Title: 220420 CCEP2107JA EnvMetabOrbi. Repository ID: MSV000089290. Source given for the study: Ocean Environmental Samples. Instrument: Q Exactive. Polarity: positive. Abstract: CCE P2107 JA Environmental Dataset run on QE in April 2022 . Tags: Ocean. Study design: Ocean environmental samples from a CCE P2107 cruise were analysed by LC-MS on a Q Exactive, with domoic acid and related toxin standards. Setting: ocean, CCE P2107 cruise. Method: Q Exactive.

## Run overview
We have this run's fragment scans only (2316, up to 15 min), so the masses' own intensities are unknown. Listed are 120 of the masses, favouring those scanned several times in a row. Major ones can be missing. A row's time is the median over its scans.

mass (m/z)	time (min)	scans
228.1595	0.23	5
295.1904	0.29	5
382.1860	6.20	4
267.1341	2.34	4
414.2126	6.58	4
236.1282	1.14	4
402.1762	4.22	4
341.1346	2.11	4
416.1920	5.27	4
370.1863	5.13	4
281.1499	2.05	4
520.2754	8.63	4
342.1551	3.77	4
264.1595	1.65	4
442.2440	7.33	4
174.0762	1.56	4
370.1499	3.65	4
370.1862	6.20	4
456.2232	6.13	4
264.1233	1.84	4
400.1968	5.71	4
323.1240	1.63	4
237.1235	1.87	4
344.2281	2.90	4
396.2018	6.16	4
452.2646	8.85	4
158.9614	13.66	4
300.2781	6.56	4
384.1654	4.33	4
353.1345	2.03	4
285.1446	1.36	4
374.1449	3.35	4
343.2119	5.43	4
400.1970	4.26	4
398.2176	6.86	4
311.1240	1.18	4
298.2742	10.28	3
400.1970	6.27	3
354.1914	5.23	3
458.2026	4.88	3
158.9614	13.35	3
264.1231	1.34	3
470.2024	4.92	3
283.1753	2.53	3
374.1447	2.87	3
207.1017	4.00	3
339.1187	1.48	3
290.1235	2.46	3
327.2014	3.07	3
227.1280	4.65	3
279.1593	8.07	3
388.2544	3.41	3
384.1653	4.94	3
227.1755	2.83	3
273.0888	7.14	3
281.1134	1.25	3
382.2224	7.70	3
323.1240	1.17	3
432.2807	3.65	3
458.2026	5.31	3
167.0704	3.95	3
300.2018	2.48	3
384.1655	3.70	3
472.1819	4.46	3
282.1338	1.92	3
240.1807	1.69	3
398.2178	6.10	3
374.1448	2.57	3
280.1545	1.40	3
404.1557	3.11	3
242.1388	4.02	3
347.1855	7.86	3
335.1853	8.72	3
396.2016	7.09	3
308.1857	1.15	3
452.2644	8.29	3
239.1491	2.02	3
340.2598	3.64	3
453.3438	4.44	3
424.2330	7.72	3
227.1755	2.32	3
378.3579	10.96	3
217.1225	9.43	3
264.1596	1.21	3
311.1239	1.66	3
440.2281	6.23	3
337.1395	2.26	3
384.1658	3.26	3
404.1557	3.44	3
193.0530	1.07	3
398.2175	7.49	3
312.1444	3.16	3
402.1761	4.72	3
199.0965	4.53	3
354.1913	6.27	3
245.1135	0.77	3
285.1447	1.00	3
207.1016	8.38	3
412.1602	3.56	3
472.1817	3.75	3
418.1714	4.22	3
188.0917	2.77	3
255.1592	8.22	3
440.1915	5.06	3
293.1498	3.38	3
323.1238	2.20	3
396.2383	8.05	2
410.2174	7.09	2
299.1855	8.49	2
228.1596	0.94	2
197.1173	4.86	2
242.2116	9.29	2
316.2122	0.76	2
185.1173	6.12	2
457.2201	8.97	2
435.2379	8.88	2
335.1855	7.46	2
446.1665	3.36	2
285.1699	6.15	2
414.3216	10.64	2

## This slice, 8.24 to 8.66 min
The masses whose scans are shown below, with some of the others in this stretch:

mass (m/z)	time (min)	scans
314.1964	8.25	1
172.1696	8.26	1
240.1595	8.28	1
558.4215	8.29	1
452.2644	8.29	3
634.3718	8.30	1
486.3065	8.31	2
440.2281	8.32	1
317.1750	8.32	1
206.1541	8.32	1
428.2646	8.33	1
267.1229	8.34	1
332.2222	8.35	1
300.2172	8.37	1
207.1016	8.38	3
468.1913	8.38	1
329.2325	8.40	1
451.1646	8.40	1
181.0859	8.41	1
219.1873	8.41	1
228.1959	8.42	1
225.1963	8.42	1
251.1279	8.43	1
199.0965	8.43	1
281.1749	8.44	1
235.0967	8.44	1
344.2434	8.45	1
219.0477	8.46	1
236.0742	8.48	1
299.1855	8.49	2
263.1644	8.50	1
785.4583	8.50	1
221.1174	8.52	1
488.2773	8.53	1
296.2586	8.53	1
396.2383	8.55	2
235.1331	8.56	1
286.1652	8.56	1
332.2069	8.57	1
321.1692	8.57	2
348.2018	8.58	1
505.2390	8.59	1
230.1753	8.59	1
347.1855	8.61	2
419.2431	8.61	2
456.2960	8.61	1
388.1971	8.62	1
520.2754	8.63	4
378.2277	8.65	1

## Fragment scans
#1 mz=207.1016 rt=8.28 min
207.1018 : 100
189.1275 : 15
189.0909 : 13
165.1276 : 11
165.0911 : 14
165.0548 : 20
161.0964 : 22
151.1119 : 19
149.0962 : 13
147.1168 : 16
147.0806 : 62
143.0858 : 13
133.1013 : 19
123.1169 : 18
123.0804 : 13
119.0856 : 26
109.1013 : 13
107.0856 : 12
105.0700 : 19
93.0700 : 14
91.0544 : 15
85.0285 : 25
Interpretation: Ion formula C12H15O3+; adduct and structure open. Confidence 0.99.
Peak formulas, by exact mass: 207.1018: C12H15O3+ (precursor) | 189.0909: C12H13O2+ | 165.0911: C10H13O2+ | 165.0548: C9H9O3+ | 161.0964: C11H13O+ | 151.1119: C10H15O+ | 149.0962: C10H13O+ | 147.0806: C10H11O+ | 143.0858: C11H11+ | 133.1013: C10H13+ | 123.1169: C9H15+ | 123.0804: C8H11O+ | 119.0856: C9H11+ | 109.1013: C8H13+ | 107.0856: C8H11+ | 105.0700: C8H9+ | 93.0700: C7H9+ | 91.0544: C7H7+ | 85.0285: C4H5O2+

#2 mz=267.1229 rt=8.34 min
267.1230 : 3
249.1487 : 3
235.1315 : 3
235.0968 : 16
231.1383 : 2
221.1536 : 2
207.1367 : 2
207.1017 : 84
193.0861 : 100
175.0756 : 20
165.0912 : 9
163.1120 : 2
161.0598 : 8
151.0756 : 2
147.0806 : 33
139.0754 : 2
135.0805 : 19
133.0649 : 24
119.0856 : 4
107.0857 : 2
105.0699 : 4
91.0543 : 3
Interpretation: Ion formula C14H19O5+; adduct and structure open. Confidence 1.00.
Peak formulas, by exact mass: 267.1230: C14H19O5+ (precursor) | 235.0968: C13H15O4+ | 207.1017: C12H15O3+ | 193.0861: C11H13O3+ | 175.0756: C11H11O2+ | 165.0912: C10H13O2+ | 161.0598: C10H9O2+ | 147.0806: C10H11O+ | 135.0805: C9H11O+ | 133.0649: C9H9O+ | 119.0856: C9H11+

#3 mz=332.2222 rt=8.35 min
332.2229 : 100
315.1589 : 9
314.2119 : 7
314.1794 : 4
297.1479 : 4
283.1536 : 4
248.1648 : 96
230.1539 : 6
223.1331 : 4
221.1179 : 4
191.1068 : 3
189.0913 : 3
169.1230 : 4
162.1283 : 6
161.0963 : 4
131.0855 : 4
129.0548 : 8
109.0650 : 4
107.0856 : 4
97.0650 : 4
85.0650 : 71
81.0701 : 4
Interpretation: Ion formula C20H30NO3+; adduct and structure open. Confidence 1.00.
Peak formulas, by exact mass: 332.2229: C20H30NO3+ (precursor) | 314.2119: C20H28NO2+ | 248.1648: C15H22NO2+ | 230.1539: C15H20NO+ | 169.1230: C10H17O2+ | 162.1283: C11H16N+ | 131.0855: C10H11+ | 129.0548: C6H9O3+ | 107.0856: C8H11+ | 97.0650: C6H9O+ | 85.0650: C5H9O+ | 81.0701: C6H9+

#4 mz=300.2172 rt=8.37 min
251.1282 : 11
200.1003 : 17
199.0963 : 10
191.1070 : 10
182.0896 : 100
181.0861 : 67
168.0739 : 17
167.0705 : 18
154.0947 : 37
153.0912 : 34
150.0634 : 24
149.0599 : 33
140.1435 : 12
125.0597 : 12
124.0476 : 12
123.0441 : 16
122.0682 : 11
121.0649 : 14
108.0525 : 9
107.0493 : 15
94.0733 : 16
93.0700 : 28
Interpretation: Ion formula probably C16H30NO4+. Another ion of the same compound would help confirm this. Much of the strong signal is not assigned to this ion.

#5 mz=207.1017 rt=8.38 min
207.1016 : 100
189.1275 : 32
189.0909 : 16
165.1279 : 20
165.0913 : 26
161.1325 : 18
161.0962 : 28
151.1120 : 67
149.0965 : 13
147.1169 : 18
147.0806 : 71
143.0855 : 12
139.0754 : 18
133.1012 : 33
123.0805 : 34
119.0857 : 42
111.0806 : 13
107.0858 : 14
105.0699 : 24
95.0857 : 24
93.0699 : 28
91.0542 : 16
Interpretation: Ion formula C12H15O3+; adduct and structure open. Confidence 0.99.
Peak formulas, by exact mass: 207.1016: C12H15O3+ (precursor) | 189.0909: C12H13O2+ | 165.0913: C10H13O2+ | 161.0962: C11H13O+ | 151.1120: C10H15O+ | 149.0965: C10H13O+ | 147.0806: C10H11O+ | 143.0855: C11H11+ | 139.0754: C8H11O2+ | 133.1012: C10H13+ | 123.0805: C8H11O+ | 119.0857: C9H11+ | 111.0806: C7H11O+ | 107.0858: C8H11+ | 105.0699: C8H9+ | 95.0857: C7H11+ | 93.0699: C7H9+ | 91.0542: C7H7+

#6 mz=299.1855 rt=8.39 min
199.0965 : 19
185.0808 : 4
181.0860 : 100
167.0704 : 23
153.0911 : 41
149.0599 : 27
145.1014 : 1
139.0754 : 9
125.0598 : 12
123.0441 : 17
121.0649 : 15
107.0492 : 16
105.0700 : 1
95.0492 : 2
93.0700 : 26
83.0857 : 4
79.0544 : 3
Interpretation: Ion formula C16H27O5+; adduct and structure open. Confidence 0.99.
Peak formulas, by exact mass: 199.0965: C10H15O4+ | 181.0860: C10H13O3+ | 167.0704: C9H11O3+ | 153.0911: C9H13O2+ | 149.0599: C9H9O2+ | 139.0754: C8H11O2+ | 125.0598: C7H9O2+ | 123.0441: C7H7O2+ | 121.0649: C8H9O+ | 107.0492: C7H7O+ | 93.0700: C7H9+ | 83.0857: C6H11+

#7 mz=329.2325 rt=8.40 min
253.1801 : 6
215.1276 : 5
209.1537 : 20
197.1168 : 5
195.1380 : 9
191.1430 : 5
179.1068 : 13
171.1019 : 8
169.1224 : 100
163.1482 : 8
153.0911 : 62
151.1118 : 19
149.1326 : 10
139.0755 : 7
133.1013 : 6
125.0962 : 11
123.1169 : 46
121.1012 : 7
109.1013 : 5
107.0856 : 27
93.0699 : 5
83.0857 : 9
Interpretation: Ion formula C18H33O5+; adduct and structure open. Confidence 1.00.
Peak formulas, by exact mass: 253.1801: C15H25O3+ | 215.1276: C11H19O4+ | 209.1537: C13H21O2+ | 197.1168: C11H17O3+ | 195.1380: C12H19O2+ | 179.1068: C11H15O2+ | 171.1019: C9H15O3+ | 169.1224: C10H17O2+ | 163.1482: C12H19+ | 153.0911: C9H13O2+ | 151.1118: C10H15O+ | 149.1326: C11H17+ | 139.0755: C8H11O2+ | 133.1013: C10H13+ | 125.0962: C8H13O+ | 123.1169: C9H15+ | 121.1012: C9H13+ | 109.1013: C8H13+ | 107.0856: C8H11+ | 93.0699: C7H9+ | 83.0857: C6H11+

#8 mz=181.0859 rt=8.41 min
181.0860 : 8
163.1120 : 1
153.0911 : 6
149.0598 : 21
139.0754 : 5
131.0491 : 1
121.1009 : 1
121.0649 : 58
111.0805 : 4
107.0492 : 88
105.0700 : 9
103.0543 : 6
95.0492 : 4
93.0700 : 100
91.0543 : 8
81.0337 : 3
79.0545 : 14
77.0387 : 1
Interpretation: Ion formula C10H13O3+; adduct and structure open. Confidence 1.00.
Peak formulas, by exact mass: 181.0860: C10H13O3+ (precursor) | 153.0911: C9H13O2+ | 149.0598: C9H9O2+ | 139.0754: C8H11O2+ | 121.0649: C8H9O+ | 107.0492: C7H7O+ | 105.0700: C8H9+ | 103.0543: C8H7+ | 95.0492: C6H7O+ | 93.0700: C7H9+ | 91.0543: C7H7+ | 79.0545: C6H7+

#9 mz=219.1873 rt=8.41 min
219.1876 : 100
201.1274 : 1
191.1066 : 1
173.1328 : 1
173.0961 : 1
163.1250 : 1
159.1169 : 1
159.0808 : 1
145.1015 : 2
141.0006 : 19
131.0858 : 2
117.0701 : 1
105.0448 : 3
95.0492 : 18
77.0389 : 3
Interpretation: Low-mass fragments fit 159.1169 C12H15+, 145.1015 C11H13+, 131.0858 C10H11+, 105.0448 C6H5N2+, 77.0389 C6H5+.

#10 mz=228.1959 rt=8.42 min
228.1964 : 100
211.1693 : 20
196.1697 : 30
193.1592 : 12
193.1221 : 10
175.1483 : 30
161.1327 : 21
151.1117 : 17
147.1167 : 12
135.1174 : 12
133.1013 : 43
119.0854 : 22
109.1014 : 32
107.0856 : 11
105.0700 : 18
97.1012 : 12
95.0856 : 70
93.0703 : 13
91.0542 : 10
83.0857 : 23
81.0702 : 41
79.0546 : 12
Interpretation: Ion formula C13H26NO2+; adduct and structure open. Confidence 1.00.
Peak formulas, by exact mass: 228.1964: C13H26NO2+ (precursor) | 211.1693: C13H23O2+ | 196.1697: C12H22NO+ | 193.1592: C13H21O+ | 175.1483: C13H19+ | 161.1327: C12H17+ | 151.1117: C10H15O+ | 147.1167: C11H15+ | 135.1174: C10H15+ | 133.1013: C10H13+ | 119.0854: C9H11+ | 109.1014: C8H13+ | 107.0856: C8H11+ | 105.0700: C8H9+ | 97.1012: C7H13+ | 95.0856: C7H11+ | 93.0703: C7H9+ | 91.0542: C7H7+ | 83.0857: C6H11+ | 81.0702: C6H9+ | 79.0546: C6H7+

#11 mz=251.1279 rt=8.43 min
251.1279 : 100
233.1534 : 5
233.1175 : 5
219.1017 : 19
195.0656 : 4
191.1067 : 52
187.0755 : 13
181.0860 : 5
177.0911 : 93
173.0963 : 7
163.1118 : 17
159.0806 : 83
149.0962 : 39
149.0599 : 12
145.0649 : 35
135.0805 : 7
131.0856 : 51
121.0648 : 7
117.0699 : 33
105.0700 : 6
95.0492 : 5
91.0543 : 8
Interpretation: Ion formula C14H19O4+; adduct and structure open. Confidence 1.00.
Peak formulas, by exact mass: 251.1279: C14H19O4+ (precursor) | 233.1175: C14H17O3+ | 219.1017: C13H15O3+ | 195.0656: C10H11O4+ | 191.1067: C12H15O2+ | 187.0755: C12H11O2+ | 181.0860: C10H13O3+ | 177.0911: C11H13O2+ | 173.0963: C12H13O+ | 163.1118: C11H15O+ | 159.0806: C11H11O+ | 149.0962: C10H13O+ | 149.0599: C9H9O2+ | 145.0649: C10H9O+ | 135.0805: C9H11O+ | 131.0856: C10H11+ | 121.0648: C8H9O+ | 117.0699: C9H9+ | 105.0700: C8H9+ | 95.0492: C6H7O+ | 91.0543: C7H7+

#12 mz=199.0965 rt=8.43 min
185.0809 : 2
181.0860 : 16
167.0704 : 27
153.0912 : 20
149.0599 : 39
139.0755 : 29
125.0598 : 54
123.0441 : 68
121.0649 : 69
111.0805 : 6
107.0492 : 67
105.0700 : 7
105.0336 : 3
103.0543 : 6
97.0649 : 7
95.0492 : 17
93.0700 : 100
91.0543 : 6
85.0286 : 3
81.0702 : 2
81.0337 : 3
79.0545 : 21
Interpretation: Ion formula C10H15O4+; adduct and structure open. Confidence 1.00.
Peak formulas, by exact mass: 181.0860: C10H13O3+ | 167.0704: C9H11O3+ | 153.0912: C9H13O2+ | 149.0599: C9H9O2+ | 139.0755: C8H11O2+ | 125.0598: C7H9O2+ | 123.0441: C7H7O2+ | 121.0649: C8H9O+ | 111.0805: C7H11O+ | 107.0492: C7H7O+ | 105.0700: C8H9+ | 103.0543: C8H7+ | 97.0649: C6H9O+ | 95.0492: C6H7O+ | 93.0700: C7H9+ | 91.0543: C7H7+ | 79.0545: C6H7+

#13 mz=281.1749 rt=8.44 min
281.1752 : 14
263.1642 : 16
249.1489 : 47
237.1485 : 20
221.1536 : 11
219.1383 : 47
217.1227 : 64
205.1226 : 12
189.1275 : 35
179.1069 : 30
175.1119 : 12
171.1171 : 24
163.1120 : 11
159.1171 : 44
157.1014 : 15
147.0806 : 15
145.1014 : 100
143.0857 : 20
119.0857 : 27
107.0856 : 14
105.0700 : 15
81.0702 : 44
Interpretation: Ion formula C16H25O4+; adduct and structure open. Confidence 0.99.
Structure candidates for C16H24O4 [M+H]+, most likely first: 8% COCC1C(=O)OC2CC3(C)CCCC4(CO4)C3CC21 | 4% C=CC1CC(=O)C23OC1CC2(C)CCCC3(OC)OC | 3% C=C1C(OC)OC2OC3(C)CCC4C(C)CCC1C24O3 | 85% none of these
Peak formulas, by exact mass: 281.1752: C16H25O4+ (precursor) | 263.1642: C16H23O3+ | 249.1489: C15H21O3+ | 237.1485: C14H21O3+ | 221.1536: C14H21O2+ | 219.1383: C14H19O2+ | 217.1227: C14H17O2+ | 205.1226: C13H17O2+ | 189.1275: C13H17O+ | 179.1069: C11H15O2+ | 175.1119: C12H15O+ | 171.1171: C13H15+ | 163.1120: C11H15O+ | 159.1171: C12H15+ | 147.0806: C10H11O+ | 145.1014: C11H13+ | 143.0857: C11H11+ | 119.0857: C9H11+ | 107.0856: C8H11+ | 105.0700: C8H9+ | 81.0702: C6H9+

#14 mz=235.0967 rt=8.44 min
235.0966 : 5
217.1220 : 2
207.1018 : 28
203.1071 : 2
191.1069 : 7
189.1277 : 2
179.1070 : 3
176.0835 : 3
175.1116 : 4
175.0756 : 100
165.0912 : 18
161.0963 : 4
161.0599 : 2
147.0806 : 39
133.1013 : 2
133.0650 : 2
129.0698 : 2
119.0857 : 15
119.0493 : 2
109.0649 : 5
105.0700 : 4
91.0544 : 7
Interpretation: Ion formula C13H15O4+; adduct and structure open. Confidence 1.00.
Peak formulas, by exact mass: 235.0966: C13H15O4+ (precursor) | 207.1018: C12H15O3+ | 191.1069: C12H15O2+ | 175.0756: C11H11O2+ | 165.0912: C10H13O2+ | 147.0806: C10H11O+ | 119.0857: C9H11+ | 109.0649: C7H9O+ | 91.0544: C7H7+

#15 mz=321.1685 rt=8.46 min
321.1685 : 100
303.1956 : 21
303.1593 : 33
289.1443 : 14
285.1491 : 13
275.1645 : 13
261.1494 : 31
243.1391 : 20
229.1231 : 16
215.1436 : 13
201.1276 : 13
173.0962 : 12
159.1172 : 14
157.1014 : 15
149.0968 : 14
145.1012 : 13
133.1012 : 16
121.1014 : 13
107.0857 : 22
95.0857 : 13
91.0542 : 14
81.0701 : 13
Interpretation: C18H25O5+; most likely C18H24O5 as [M+H]+. No structure assigned. Confidence 0.86.
Peak formulas, by exact mass: 321.1685: C18H25O5+ (precursor) | 303.1593: C18H23O4+ | 289.1443: C17H21O4+ | 285.1491: C18H21O3+ | 275.1645: C17H23O3+ | 261.1494: C16H21O3+ | 243.1391: C16H19O2+ | 229.1231: C15H17O2+ | 215.1436: C15H19O+ | 201.1276: C14H17O+ | 173.0962: C12H13O+ | 159.1172: C12H15+ | 157.1014: C12H13+ | 149.0968: C10H13O+ | 145.1012: C11H13+ | 133.1012: C10H13+ | 121.1014: C9H13+ | 107.0857: C8H11+ | 95.0857: C7H11+ | 91.0542: C7H7+ | 81.0701: C6H9+

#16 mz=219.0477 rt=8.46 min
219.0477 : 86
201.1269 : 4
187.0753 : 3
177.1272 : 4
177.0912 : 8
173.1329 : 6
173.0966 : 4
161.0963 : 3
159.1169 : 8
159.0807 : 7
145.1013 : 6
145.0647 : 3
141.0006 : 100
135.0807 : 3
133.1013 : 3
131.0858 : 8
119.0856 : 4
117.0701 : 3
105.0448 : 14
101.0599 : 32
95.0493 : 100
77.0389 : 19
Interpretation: [M+H]+ of C12H10O2S: Diphenylsulfone, O=S(=O)(c1ccccc1)c1ccccc1. Confidence 0.91. Class: Benzene and substituted derivatives.
Structure candidates for C12H10O2S [M+H]+, most likely first: 91% Diphenylsulfone, O=S(=O)(c1ccccc1)c1ccccc1 | 9% none of these
Peak formulas, by exact mass: 219.0477: C12H11O2S+ (precursor) | 159.0807: C11H11O+ | 141.0006: C6H5O2S+ | 131.0858: C10H11+ | 119.0856: C9H11+ | 95.0493: C6H7O+ | 77.0389: C6H5+ phenyl

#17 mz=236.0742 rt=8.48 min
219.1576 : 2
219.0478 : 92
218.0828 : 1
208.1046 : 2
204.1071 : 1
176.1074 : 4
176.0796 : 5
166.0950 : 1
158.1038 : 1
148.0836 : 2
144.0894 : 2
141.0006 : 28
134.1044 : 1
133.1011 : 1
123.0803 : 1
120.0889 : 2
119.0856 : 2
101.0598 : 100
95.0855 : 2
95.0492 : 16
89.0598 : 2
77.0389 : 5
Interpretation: Comes out with scan 16, and the two masses fit one molecule, C12H10O2S, as [M+H]+ there and [M+NH4]+ here. The ion is then C12H14NO2S+.
Peak formulas, by exact mass: 219.0478: C12H11O2S+ | 141.0006: C6H5O2S+ | 101.0598: C5H9O2+ | 95.0492: C6H7O+ | 77.0389: C6H5+

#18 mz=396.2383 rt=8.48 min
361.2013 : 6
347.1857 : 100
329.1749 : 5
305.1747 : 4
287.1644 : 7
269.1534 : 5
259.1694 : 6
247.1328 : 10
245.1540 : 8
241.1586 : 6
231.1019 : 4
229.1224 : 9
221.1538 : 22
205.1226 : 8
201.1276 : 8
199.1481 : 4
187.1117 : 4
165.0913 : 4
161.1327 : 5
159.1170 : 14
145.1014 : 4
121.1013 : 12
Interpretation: C21H34NO6+; most likely C21H30O6 as [M+NH4]+. No structure assigned. Confidence 0.99.
Peak formulas, by exact mass: 361.2013: C21H29O5+ | 347.1857: C20H27O5+ | 329.1749: C20H25O4+ | 305.1747: C18H25O4+ | 287.1644: C18H23O3+ | 269.1534: C18H21O2+ | 259.1694: C17H23O2+ | 247.1328: C15H19O3+ | 245.1540: C16H21O2+ | 221.1538: C14H21O2+ | 205.1226: C13H17O2+ | 201.1276: C14H17O+ | 187.1117: C13H15O+ | 165.0913: C10H13O2+ | 161.1327: C12H17+ | 159.1170: C12H15+ | 145.1014: C11H13+ | 121.1013: C9H13+

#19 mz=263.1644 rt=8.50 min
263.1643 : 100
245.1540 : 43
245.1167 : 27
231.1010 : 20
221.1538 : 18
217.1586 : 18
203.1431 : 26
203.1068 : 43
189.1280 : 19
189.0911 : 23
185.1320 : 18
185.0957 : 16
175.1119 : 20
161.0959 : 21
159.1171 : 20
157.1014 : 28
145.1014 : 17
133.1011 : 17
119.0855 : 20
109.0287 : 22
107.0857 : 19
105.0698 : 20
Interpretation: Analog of parthenolide (C=C1C(=O)OC2C1CCC(C)=CCCC1(C)OC21); mass difference +14.0157, +CH2. 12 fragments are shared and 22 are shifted. That gives C16H22O3 ([M+H]+). The scaffold is a hypothesis.
Peak formulas, by exact mass: 263.1643: C16H23O3+ (precursor) | 245.1540: C16H21O2+ | 217.1586: C15H21O+ | 203.1431: C14H19O+ | 203.1068: C13H15O2+ | 189.1280: C13H17O+ | 189.0911: C12H13O2+ | 185.1320: C14H17+ | 185.0957: C13H13O+ | 175.1119: C12H15O+ | 161.0959: C11H13O+ | 159.1171: C12H15+ | 157.1014: C12H13+ | 145.1014: C11H13+ | 133.1011: C10H13+ | 119.0855: C9H11+ | 107.0857: C8H11+ | 105.0698: C8H9+

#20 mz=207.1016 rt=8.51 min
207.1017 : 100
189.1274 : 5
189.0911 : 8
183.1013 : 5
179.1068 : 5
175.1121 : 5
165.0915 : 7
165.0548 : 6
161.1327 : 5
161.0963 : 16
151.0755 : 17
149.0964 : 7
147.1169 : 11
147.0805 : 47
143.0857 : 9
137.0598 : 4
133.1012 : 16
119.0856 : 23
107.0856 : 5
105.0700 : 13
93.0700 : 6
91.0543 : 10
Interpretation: Ion formula C12H15O3+; adduct and structure open. Confidence 1.00.
Peak formulas, by exact mass: 207.1017: C12H15O3+ (precursor) | 189.0911: C12H13O2+ | 179.1068: C11H15O2+ | 165.0915: C10H13O2+ | 165.0548: C9H9O3+ | 161.0963: C11H13O+ | 151.0755: C9H11O2+ | 149.0964: C10H13O+ | 147.0805: C10H11O+ | 143.0857: C11H11+ | 137.0598: C8H9O2+ | 133.1012: C10H13+ | 119.0856: C9H11+ | 107.0856: C8H11+ | 105.0700: C8H9+ | 93.0700: C7H9+ | 91.0543: C7H7+

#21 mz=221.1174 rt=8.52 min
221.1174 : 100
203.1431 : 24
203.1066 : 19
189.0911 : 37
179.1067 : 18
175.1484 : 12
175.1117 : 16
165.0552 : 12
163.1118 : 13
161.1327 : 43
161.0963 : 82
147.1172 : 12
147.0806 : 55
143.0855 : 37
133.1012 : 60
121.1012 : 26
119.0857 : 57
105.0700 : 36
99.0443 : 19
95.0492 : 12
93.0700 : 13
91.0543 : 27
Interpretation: Ion formula C13H17O3+; adduct and structure open. Confidence 1.00.
Peak formulas, by exact mass: 221.1174: C13H17O3+ (precursor) | 203.1066: C13H15O2+ | 189.0911: C12H13O2+ | 179.1067: C11H15O2+ | 175.1117: C12H15O+ | 165.0552: C9H9O3+ | 163.1118: C11H15O+ | 161.0963: C11H13O+ | 147.1172: C11H15+ | 147.0806: C10H11O+ | 143.0855: C11H11+ | 133.1012: C10H13+ | 121.1012: C9H13+ | 119.0857: C9H11+ | 105.0700: C8H9+ | 99.0443: C5H7O2+ | 95.0492: C6H7O+ | 93.0700: C7H9+ | 91.0543: C7H7+

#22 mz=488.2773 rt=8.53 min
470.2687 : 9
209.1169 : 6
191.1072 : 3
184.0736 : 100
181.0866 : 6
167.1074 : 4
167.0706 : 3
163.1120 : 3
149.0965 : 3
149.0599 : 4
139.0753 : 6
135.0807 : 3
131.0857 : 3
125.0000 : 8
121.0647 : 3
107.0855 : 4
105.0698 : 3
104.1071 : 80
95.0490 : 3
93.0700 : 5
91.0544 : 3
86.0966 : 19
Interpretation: Lipid: LPC 16:4 (C24H42NO7P, [M+H]+).
Peak formulas, by exact mass: 209.1169: C12H17O3+ | 184.0736: C5H15NO4P+ | 181.0866: C10H13O3+ | 139.0753: C8H11O2+ | 125.0000: C2H6O4P+ | 107.0855: C8H11+ | 104.1071: C5H14NO+ | 93.0700: C7H9+ | 86.0966: C5H12N+

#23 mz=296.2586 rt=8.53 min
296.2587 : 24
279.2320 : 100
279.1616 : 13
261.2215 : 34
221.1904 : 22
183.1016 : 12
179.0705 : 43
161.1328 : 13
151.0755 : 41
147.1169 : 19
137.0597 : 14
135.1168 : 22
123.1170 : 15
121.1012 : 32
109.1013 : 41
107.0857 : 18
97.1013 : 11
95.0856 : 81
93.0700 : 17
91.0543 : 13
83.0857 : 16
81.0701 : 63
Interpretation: Ion formula C18H34NO2+; adduct and structure open. Confidence 1.00.
Peak formulas, by exact mass: 296.2587: C18H34NO2+ (precursor) | 279.2320: C18H31O2+ | 261.2215: C18H29O+ | 221.1904: C15H25O+ | 161.1328: C12H17+ | 151.0755: C9H11O2+ | 147.1169: C11H15+ | 137.0597: C8H9O2+ | 135.1168: C10H15+ | 123.1170: C9H15+ | 121.1012: C9H13+ | 109.1013: C8H13+ | 107.0857: C8H11+ | 97.1013: C7H13+ | 95.0856: C7H11+ | 93.0700: C7H9+ | 91.0543: C7H7+ | 83.0857: C6H11+ | 81.0701: C6H9+

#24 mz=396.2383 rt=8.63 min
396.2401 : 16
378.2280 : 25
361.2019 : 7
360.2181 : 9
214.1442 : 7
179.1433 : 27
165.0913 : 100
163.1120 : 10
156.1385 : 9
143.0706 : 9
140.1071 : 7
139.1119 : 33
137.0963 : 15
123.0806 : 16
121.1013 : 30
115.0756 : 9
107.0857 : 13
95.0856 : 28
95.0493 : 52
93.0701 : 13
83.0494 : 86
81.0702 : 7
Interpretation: Ion formula C21H34NO6+; adduct and structure open. Confidence 1.00.
Peak formulas, by exact mass: 396.2401: C21H34NO6+ (precursor) | 378.2280: C21H32NO5+ | 361.2019: C21H29O5+ | 360.2181: C21H30NO4+ | 214.1442: C11H20NO3+ | 179.1433: C12H19O+ | 165.0913: C10H13O2+ | 163.1120: C11H15O+ | 156.1385: C9H18NO+ | 143.0706: C7H11O3+ | 140.1071: C8H14NO+ | 139.1119: C9H15O+ | 137.0963: C9H13O+ | 123.0806: C8H11O+ | 121.1013: C9H13+ | 115.0756: C6H11O2+ | 107.0857: C8H11+ | 95.0856: C7H11+ | 95.0493: C6H7O+ | 93.0701: C7H9+ | 83.0494: C5H7O+ | 81.0702: C6H9+

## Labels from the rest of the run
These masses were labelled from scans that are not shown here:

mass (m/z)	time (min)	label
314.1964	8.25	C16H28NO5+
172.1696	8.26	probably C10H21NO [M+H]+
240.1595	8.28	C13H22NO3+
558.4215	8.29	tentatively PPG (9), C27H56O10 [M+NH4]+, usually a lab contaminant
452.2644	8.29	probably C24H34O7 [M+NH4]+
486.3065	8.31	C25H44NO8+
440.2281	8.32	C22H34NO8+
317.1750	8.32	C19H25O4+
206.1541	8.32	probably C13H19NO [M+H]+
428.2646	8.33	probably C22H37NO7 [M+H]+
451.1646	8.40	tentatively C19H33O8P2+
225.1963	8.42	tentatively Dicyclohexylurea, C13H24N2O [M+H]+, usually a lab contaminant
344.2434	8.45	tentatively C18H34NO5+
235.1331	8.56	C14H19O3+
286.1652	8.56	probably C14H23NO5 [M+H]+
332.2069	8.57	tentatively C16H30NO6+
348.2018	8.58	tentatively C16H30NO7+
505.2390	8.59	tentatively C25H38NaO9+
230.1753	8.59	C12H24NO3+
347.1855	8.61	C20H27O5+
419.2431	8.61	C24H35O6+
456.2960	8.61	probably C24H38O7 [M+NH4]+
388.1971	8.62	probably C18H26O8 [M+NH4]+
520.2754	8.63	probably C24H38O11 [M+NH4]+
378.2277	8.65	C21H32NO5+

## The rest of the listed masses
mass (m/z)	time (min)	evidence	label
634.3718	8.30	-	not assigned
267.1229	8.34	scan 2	C14H19O5+
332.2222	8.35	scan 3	C20H30NO3+
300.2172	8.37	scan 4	tentatively C16H30NO4+ (the spectrum may be mixed)
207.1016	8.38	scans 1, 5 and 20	C12H15O3+
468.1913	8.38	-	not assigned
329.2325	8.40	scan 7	C18H33O5+
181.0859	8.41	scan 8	C10H13O3+
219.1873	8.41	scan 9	not assigned
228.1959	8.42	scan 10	C13H26NO2+
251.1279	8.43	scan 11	C14H19O4+
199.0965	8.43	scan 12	C10H15O4+
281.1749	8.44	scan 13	C16H25O4+
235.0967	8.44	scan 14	C13H15O4+
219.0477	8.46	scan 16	Diphenylsulfone, C12H10O2S [M+H]+, usually a lab contaminant
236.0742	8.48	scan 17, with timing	probably [M+NH4]+ of the molecule that gives 219.0477 (Diphenylsulfone), usually a lab contaminant
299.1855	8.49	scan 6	C16H27O5+
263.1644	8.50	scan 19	probably C16H22O3 [M+H]+
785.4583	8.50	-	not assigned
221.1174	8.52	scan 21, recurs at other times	C13H17O3+ (perhaps background, or a peak's tail)
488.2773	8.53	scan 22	LPC 16:4, C24H42NO7P [M+H]+
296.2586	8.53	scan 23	C18H34NO2+
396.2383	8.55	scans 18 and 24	probably C21H30O6 [M+NH4]+
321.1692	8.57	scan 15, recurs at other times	probably C18H24O5 [M+H]+ (perhaps background, or a peak's tail)

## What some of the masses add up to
- At 8.46 min, 2 masses probably come from one molecule, Diphenylsulfone (C12H10O2S), usually a lab contaminant: 219.0477 [M+H]+ and 236.0742 [M+NH4]+.